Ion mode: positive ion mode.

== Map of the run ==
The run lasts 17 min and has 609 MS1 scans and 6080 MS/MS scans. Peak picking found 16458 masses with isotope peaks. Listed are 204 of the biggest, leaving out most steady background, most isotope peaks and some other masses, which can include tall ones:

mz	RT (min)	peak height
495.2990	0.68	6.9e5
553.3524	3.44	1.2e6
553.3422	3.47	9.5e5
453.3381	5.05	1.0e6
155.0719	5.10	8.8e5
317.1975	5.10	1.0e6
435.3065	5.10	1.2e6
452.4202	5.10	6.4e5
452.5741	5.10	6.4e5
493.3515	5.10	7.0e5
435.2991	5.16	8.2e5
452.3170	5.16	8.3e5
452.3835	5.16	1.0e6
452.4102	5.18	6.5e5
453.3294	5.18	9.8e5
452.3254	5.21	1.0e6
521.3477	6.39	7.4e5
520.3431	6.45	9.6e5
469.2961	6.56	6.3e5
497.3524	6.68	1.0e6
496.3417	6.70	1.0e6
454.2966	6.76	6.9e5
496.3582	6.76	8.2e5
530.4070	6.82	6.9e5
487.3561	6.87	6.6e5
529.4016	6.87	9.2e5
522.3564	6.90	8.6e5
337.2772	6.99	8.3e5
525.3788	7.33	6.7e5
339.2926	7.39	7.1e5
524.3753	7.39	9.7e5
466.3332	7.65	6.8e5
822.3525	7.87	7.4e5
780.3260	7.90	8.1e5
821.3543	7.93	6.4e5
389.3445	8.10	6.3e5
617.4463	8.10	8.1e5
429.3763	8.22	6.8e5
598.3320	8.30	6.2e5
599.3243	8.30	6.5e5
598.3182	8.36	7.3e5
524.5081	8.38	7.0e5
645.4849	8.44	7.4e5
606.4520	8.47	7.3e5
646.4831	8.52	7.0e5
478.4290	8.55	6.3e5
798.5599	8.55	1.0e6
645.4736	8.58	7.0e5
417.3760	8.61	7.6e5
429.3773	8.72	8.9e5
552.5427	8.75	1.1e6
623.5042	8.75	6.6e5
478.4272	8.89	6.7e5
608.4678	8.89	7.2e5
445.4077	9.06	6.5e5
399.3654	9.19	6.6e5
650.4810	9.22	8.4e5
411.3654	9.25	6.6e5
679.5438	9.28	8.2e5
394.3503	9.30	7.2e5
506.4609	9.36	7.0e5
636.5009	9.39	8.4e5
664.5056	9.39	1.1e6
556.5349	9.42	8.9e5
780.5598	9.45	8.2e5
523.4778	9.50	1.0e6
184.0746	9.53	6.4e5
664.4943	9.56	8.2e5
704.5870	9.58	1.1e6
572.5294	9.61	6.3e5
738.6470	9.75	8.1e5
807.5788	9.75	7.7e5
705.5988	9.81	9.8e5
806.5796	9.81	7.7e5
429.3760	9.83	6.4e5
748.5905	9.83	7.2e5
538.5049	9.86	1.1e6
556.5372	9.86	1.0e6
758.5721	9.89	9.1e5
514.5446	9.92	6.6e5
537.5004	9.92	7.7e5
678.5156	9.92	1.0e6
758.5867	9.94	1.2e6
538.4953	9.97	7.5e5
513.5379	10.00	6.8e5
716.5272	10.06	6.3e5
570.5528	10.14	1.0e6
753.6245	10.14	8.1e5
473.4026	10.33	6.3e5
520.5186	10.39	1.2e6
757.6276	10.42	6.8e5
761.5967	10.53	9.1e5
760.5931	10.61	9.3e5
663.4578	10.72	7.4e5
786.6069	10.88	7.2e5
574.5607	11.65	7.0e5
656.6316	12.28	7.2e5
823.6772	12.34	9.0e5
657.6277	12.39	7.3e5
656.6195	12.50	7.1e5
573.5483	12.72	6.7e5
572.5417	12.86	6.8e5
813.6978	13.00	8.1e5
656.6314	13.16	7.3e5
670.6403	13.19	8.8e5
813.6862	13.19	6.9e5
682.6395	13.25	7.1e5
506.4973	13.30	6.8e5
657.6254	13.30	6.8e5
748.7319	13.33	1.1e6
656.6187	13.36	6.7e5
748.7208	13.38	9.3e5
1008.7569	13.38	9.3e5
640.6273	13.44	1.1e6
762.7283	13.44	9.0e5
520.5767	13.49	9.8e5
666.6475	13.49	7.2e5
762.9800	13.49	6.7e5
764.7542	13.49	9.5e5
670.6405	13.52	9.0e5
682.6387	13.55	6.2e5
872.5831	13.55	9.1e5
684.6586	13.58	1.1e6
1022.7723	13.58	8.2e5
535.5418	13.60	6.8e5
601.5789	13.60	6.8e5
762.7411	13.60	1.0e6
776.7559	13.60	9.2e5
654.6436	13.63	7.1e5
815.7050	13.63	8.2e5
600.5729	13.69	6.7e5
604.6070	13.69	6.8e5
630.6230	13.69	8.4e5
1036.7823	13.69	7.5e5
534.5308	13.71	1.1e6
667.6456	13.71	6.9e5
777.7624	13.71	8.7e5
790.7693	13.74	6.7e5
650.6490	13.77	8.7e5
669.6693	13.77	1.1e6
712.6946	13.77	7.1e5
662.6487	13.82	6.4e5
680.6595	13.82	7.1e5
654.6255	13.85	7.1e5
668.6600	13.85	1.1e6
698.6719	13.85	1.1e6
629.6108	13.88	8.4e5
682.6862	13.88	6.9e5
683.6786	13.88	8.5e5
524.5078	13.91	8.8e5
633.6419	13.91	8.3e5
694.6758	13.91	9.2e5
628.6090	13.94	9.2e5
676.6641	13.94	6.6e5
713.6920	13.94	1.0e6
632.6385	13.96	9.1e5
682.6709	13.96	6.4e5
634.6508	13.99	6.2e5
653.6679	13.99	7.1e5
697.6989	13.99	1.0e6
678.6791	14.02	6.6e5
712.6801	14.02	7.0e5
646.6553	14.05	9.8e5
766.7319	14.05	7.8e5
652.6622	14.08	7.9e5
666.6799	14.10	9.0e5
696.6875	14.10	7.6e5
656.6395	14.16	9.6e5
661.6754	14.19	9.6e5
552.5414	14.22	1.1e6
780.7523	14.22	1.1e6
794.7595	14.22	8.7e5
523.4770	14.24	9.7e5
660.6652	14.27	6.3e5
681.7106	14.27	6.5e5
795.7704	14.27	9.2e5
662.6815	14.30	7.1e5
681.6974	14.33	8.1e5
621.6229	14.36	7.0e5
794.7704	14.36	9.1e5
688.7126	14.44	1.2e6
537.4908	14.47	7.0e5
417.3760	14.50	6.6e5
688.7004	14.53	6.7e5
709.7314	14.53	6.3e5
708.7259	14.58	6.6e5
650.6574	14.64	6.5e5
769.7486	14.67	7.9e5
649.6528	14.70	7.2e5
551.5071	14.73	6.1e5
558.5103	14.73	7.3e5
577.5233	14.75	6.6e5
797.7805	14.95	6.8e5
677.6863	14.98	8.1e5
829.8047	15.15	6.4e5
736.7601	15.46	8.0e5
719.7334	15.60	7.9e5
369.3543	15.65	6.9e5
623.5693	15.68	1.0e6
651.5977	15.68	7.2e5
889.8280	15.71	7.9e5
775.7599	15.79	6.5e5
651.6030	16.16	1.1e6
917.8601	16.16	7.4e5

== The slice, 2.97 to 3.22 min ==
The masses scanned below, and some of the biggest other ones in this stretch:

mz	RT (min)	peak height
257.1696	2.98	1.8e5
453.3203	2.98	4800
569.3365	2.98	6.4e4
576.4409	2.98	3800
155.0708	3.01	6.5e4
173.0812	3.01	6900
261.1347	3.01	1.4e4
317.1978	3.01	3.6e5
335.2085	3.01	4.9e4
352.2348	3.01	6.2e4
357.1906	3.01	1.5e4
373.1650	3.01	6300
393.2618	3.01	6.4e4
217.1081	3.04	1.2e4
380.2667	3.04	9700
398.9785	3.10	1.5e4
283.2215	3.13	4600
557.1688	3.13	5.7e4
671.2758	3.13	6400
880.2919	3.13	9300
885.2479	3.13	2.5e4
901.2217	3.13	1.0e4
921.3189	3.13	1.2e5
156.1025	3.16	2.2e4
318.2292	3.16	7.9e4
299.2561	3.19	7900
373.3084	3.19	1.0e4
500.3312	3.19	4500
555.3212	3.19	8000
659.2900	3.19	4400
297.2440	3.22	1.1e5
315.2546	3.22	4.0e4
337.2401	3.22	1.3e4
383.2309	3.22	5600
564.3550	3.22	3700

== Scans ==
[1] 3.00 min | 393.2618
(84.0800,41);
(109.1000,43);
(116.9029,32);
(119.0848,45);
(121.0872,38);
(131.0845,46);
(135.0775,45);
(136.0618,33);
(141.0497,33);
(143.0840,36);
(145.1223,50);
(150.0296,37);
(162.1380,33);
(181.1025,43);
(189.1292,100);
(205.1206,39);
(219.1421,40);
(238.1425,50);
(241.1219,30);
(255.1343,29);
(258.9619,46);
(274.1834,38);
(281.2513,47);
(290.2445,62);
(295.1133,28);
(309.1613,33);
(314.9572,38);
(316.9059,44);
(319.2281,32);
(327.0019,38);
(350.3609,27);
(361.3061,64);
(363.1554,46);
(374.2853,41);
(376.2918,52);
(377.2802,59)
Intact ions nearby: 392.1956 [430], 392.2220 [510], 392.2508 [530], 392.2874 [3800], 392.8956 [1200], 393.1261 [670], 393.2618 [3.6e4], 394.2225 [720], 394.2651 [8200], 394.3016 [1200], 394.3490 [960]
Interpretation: Composition C18H37N2O7+; not identified further. Another ion of the same compound would help confirm this. Much of the strong signal is not assigned to this ion.

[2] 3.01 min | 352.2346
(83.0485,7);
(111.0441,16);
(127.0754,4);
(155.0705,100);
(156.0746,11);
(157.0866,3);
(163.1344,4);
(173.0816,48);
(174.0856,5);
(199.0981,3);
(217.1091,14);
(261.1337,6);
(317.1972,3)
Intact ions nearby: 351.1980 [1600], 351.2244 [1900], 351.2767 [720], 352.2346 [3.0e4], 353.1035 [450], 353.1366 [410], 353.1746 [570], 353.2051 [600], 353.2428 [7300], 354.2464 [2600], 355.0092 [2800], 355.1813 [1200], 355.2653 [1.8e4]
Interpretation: Likely formula C16H30O7 ([M+NH4]+, ion C16H34NO7+).
Possible structures for C16H30O7 [M+NH4]+ (probability):
- 6-[2-[2-(2-butoxyethoxy)ethoxy]ethoxy]-6-oxohexanoic acid, CCCCOCCOCCOCCOC(=O)CCCCC(=O)O 0.25
- CCCCOCCOCCOC(=O)CCCCC(=O)OCCO (in silico) 0.14
- none of these 0.61
Fragment ions:
- 173.0816: C8H13O4+
- 155.0705: C8H11O3+
- 127.0754: C7H11O2+
- 111.0441: C6H7O2+
- 83.0485: C5H7O+

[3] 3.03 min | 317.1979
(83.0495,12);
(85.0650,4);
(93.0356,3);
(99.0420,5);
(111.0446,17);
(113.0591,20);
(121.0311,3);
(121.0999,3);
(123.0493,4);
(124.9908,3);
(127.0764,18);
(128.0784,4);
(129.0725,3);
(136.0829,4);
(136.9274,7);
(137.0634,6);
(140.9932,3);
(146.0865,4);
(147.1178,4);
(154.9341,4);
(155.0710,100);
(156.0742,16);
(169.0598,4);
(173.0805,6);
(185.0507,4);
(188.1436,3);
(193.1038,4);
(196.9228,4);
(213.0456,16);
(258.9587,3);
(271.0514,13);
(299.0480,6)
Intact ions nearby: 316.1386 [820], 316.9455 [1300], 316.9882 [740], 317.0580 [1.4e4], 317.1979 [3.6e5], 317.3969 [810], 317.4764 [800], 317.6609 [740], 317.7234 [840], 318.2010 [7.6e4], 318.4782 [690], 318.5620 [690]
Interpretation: Comes out with scan 2, and together they fit one molecule, C16H30O7, as [M+NH4]+ there and [M+H-H2O]+ here. That would make the ion C16H29O6+.
Fragment ions:
- 173.0805: C8H13O4+ (C8H16O2 lost)
- 155.0710: C8H11O3+ (C8H18O3 lost)
- 127.0764: C7H11O2+ (C9H18O4 lost)
- 113.0591: C6H9O2+
- 111.0446: C6H7O2+
- 85.0650: C5H9O+
- 83.0495: C5H7O+

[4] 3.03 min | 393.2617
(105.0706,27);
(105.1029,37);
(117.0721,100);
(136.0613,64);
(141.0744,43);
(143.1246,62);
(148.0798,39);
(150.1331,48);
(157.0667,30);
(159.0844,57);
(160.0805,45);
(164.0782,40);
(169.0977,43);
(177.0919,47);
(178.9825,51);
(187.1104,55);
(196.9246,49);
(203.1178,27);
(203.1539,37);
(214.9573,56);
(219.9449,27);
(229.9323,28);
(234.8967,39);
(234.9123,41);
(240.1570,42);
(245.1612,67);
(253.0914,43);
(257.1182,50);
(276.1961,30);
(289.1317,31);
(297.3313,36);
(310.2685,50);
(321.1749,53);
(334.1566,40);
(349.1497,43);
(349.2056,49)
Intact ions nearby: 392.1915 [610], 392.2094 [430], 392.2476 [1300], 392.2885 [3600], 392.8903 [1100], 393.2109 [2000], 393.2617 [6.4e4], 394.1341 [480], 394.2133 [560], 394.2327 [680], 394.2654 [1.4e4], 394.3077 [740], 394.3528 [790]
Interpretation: Composition C18H37N2O7+; not identified further. Another ion of the same compound would help confirm this. Much of the strong signal is not assigned to this ion.

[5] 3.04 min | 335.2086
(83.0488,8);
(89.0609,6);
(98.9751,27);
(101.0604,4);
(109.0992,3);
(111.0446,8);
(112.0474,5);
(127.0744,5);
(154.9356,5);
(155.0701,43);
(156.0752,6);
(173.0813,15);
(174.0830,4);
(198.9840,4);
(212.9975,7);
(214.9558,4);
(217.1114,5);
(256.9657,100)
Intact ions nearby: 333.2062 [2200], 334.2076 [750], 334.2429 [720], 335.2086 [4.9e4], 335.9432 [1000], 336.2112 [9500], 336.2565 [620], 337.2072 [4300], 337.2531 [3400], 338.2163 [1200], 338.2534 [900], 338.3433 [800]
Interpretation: Composition C16H31O7+; not identified further. Another ion of the same compound would help confirm this. Much of the strong signal is not assigned to this ion.

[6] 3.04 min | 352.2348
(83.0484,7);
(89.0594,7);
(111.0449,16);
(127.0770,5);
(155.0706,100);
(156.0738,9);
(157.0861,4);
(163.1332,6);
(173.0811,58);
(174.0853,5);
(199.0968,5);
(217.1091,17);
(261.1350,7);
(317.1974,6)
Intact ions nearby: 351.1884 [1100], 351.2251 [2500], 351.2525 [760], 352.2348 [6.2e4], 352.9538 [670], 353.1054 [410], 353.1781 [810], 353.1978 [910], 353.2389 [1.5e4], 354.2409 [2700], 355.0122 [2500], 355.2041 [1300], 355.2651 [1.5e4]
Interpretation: Likely formula C16H30O7 ([M+NH4]+, ion C16H34NO7+).
Possible structures for C16H30O7 [M+NH4]+ (probability):
- 6-[2-[2-(2-butoxyethoxy)ethoxy]ethoxy]-6-oxohexanoic acid, CCCCOCCOCCOCCOC(=O)CCCCC(=O)O 0.25
- CCCCOCCOCCOC(=O)CCCCC(=O)OCCO (in silico) 0.14
- none of these 0.61
Fragment ions:
- 317.1974: C16H29O6+ (H2O + NH3 lost)
- 173.0811: C8H13O4+
- 163.1332: C8H19O3+ (C8H15NO4 lost)
- 155.0706: C8H11O3+
- 111.0449: C6H7O2+
- 89.0594: C4H9O2+
- 83.0484: C5H7O+

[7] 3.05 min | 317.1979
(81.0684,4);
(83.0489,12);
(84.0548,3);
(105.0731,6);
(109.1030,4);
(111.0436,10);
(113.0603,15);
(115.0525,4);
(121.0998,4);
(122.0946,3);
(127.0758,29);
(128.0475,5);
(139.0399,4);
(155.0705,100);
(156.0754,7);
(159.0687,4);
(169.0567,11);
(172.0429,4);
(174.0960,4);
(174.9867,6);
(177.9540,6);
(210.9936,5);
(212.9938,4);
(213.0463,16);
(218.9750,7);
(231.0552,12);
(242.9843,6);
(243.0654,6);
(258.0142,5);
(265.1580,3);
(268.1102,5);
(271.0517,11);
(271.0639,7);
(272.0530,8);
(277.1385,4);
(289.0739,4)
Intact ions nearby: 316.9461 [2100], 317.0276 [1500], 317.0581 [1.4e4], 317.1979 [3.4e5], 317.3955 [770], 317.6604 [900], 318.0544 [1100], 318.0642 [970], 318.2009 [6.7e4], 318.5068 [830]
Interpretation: Comes out with scan 2, and together they fit one molecule, C16H30O7, as [M+NH4]+ there and [M+H-H2O]+ here. So this ion is probably C16H29O6+.
Fragment ions:
- 155.0705: C8H11O3+ (C8H18O3 lost)
- 139.0399: C7H7O3+
- 127.0758: C7H11O2+ (C9H18O4 lost)
- 113.0603: C6H9O2+
- 111.0436: C6H7O2+
- 83.0489: C5H7O+

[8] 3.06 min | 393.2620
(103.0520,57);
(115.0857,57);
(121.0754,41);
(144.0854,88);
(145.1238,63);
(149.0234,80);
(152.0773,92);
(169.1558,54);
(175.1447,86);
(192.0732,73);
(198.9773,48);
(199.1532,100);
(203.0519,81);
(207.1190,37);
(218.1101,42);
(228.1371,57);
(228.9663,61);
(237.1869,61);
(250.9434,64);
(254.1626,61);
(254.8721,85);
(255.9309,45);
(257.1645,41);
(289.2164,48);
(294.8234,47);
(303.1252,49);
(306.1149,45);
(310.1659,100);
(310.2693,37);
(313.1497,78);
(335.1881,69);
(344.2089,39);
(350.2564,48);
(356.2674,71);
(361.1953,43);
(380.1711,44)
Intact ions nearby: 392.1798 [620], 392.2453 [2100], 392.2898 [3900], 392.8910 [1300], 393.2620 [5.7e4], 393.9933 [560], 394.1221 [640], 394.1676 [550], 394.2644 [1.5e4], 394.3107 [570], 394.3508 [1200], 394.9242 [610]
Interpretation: Composition C18H37N2O7+; not identified further. Another ion of the same compound would help confirm this. Much of the strong signal is not assigned to this ion.

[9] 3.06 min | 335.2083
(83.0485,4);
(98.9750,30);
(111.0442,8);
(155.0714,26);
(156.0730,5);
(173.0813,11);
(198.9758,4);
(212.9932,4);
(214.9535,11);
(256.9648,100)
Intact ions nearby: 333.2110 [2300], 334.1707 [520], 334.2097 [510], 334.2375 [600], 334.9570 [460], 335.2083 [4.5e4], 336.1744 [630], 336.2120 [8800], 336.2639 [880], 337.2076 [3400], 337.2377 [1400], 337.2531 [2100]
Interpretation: Composition C16H31O7+; not identified further. Another ion of the same compound would help confirm this. Much of the strong signal is not assigned to this ion.

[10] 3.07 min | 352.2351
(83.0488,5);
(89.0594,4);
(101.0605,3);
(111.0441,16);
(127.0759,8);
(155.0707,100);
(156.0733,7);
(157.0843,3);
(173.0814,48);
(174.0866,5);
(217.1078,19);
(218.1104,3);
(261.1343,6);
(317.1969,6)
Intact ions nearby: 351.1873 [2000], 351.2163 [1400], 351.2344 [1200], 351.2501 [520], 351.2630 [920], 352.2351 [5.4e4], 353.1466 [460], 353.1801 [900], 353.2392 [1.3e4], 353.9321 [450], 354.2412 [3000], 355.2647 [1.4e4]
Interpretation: Likely formula C16H30O7 ([M+NH4]+, ion C16H34NO7+).
Possible structures for C16H30O7 [M+NH4]+ (probability):
- 6-[2-[2-(2-butoxyethoxy)ethoxy]ethoxy]-6-oxohexanoic acid, CCCCOCCOCCOCCOC(=O)CCCCC(=O)O 0.25
- CCCCOCCOCCOC(=O)CCCCC(=O)OCCO (in silico) 0.14
- none of these 0.61
Fragment ions:
- 317.1969: C16H29O6+ (H2O + NH3 lost)
- 173.0814: C8H13O4+
- 155.0707: C8H11O3+
- 127.0759: C7H11O2+
- 111.0441: C6H7O2+
- 83.0488: C5H7O+

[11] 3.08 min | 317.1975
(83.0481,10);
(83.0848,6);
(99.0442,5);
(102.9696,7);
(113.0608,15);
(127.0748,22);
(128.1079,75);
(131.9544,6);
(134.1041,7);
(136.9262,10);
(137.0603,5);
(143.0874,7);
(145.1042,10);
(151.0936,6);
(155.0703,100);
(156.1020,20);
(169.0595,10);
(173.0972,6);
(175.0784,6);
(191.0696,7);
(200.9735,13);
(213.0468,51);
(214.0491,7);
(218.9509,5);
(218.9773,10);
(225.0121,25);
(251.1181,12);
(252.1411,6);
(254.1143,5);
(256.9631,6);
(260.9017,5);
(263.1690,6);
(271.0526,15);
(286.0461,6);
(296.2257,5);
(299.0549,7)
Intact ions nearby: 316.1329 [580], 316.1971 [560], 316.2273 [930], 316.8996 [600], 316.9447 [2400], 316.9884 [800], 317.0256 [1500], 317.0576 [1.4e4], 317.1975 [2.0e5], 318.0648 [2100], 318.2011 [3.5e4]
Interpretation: Elutes with scan 2, and the two masses fit one molecule, C16H30O7, as [M+NH4]+ there and [M+H-H2O]+ here. That would make the ion C16H29O6+.

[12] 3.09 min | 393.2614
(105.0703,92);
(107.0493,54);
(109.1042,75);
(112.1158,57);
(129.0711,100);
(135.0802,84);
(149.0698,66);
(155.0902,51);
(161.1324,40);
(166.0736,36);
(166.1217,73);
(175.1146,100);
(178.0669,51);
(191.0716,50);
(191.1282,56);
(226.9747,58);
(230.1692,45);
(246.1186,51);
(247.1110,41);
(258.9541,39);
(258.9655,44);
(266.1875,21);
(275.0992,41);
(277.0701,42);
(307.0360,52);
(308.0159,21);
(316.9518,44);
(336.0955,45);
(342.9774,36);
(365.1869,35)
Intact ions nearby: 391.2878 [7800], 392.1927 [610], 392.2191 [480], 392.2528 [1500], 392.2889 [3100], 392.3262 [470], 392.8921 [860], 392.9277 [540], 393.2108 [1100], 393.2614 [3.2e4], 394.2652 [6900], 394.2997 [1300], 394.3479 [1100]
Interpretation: Composition C18H37N2O7+; not identified further. Another ion of the same compound would help confirm this. Much of the strong signal is not assigned to this ion.

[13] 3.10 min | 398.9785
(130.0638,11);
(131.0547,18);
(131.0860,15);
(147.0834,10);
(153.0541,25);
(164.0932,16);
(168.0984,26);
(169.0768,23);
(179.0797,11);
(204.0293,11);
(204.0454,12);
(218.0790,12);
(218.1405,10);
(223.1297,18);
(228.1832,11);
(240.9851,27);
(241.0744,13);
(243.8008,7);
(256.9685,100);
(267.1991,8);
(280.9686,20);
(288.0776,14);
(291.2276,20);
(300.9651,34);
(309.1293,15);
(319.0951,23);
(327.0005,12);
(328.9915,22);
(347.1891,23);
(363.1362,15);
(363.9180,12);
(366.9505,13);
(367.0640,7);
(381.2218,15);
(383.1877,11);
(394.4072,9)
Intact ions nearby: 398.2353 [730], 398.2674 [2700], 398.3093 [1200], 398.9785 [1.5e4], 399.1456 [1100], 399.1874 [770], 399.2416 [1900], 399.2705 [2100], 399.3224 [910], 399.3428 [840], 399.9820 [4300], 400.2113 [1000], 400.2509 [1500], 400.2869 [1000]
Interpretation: Mass differences fit CH4O to 366.9505. By mass alone: 131.0860 C10H11+.

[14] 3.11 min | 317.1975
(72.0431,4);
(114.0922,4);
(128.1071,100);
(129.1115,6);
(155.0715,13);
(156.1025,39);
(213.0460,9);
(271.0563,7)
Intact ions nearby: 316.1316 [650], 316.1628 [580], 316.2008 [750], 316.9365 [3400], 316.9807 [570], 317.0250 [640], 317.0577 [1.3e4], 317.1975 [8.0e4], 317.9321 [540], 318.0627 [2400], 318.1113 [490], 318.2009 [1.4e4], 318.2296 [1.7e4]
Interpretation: Elutes with scan 2, and together they fit one molecule, C16H30O7, as [M+NH4]+ there and [M+H-H2O]+ here. The ion is then C16H29O6+.

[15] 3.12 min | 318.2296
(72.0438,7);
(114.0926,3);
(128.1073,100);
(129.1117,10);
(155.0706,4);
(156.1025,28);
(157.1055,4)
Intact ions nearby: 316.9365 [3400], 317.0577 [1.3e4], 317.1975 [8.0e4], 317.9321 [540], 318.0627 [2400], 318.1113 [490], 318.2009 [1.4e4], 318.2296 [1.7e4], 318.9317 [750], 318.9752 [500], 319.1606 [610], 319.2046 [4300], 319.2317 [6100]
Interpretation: Tentative formulas, best first: C16H32NO5+ 0.74. Top candidate: [M+H]+ of C16H31NO5. If C16H32NO5+: fragments: 156.1025 C8H14NO2+, 155.0706 C8H11O3+, 128.1073 C7H14NO+, 72.0438 C3H6NO+. The spectrum may be mixed.

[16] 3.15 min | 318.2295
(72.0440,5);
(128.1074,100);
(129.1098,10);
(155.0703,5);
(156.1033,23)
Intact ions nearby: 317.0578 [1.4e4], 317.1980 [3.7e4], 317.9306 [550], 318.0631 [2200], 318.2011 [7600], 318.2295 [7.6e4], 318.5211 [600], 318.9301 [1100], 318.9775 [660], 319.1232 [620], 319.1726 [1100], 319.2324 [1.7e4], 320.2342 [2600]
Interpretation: Tentative formulas, best first: C16H32NO5+ 0.77. Top candidate: [M+H]+ of C16H31NO5. If C16H32NO5+: assigned ions: 156.1033 C8H14NO2+, 155.0703 C8H11O3+, 128.1074 C7H14NO+, 72.0440 C3H6NO+.

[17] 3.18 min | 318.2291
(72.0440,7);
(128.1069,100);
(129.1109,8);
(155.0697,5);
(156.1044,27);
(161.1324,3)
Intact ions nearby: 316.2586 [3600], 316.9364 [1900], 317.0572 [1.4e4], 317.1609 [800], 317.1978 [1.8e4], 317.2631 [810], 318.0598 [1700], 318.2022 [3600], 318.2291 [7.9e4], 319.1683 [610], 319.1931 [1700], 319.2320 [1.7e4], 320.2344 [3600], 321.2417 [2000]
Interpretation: Tentative formulas, best first: C16H32NO5+ 0.53. If C16H32NO5+: peaks explained: 128.1069 C7H14NO+, 72.0440 C3H6NO+.

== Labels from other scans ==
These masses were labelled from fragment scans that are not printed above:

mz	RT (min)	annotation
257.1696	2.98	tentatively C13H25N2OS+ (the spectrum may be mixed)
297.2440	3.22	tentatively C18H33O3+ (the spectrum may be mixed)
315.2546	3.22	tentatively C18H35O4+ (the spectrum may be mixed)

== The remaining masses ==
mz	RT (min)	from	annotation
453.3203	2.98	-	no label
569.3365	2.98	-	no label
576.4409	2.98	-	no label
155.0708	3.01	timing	probably an in-source fragment of the molecule that gives 352.2348 (C16H30O7)
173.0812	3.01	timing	probably an in-source fragment of the molecule that gives 352.2348 (C16H30O7)
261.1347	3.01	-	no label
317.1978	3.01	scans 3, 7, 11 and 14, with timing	probably [M+H-H2O]+ of the molecule that gives 352.2348 (C16H30O7)
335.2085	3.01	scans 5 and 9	probably C16H31O7+ (the spectrum may be mixed)
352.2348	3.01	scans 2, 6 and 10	probably C16H30O7 [M+NH4]+
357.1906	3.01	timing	probably [M+Na]+ of the molecule that gives 352.2348 (C16H30O7)
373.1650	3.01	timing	probably [M+K]+ of the molecule that gives 352.2348 (C16H30O7)
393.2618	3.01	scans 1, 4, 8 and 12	probably C18H37N2O7+ (the spectrum may be mixed)
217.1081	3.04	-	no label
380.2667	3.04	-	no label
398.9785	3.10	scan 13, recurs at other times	no label (perhaps background, or a peak's tail)
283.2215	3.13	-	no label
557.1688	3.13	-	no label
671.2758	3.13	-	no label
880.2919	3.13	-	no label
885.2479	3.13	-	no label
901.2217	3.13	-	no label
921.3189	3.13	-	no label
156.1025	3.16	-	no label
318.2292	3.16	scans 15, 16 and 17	no label
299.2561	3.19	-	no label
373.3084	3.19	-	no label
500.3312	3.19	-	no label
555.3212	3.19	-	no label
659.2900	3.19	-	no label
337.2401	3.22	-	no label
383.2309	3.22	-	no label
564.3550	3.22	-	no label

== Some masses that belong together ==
- At 3.01 min, 6 masses probably come from one molecule, C16H30O7: 352.2348 [M+NH4]+, 357.1906 [M+Na]+, 373.1650 [M+K]+, 317.1978 [M+H-H2O]+, 155.0708 fragment and 173.0812 fragment.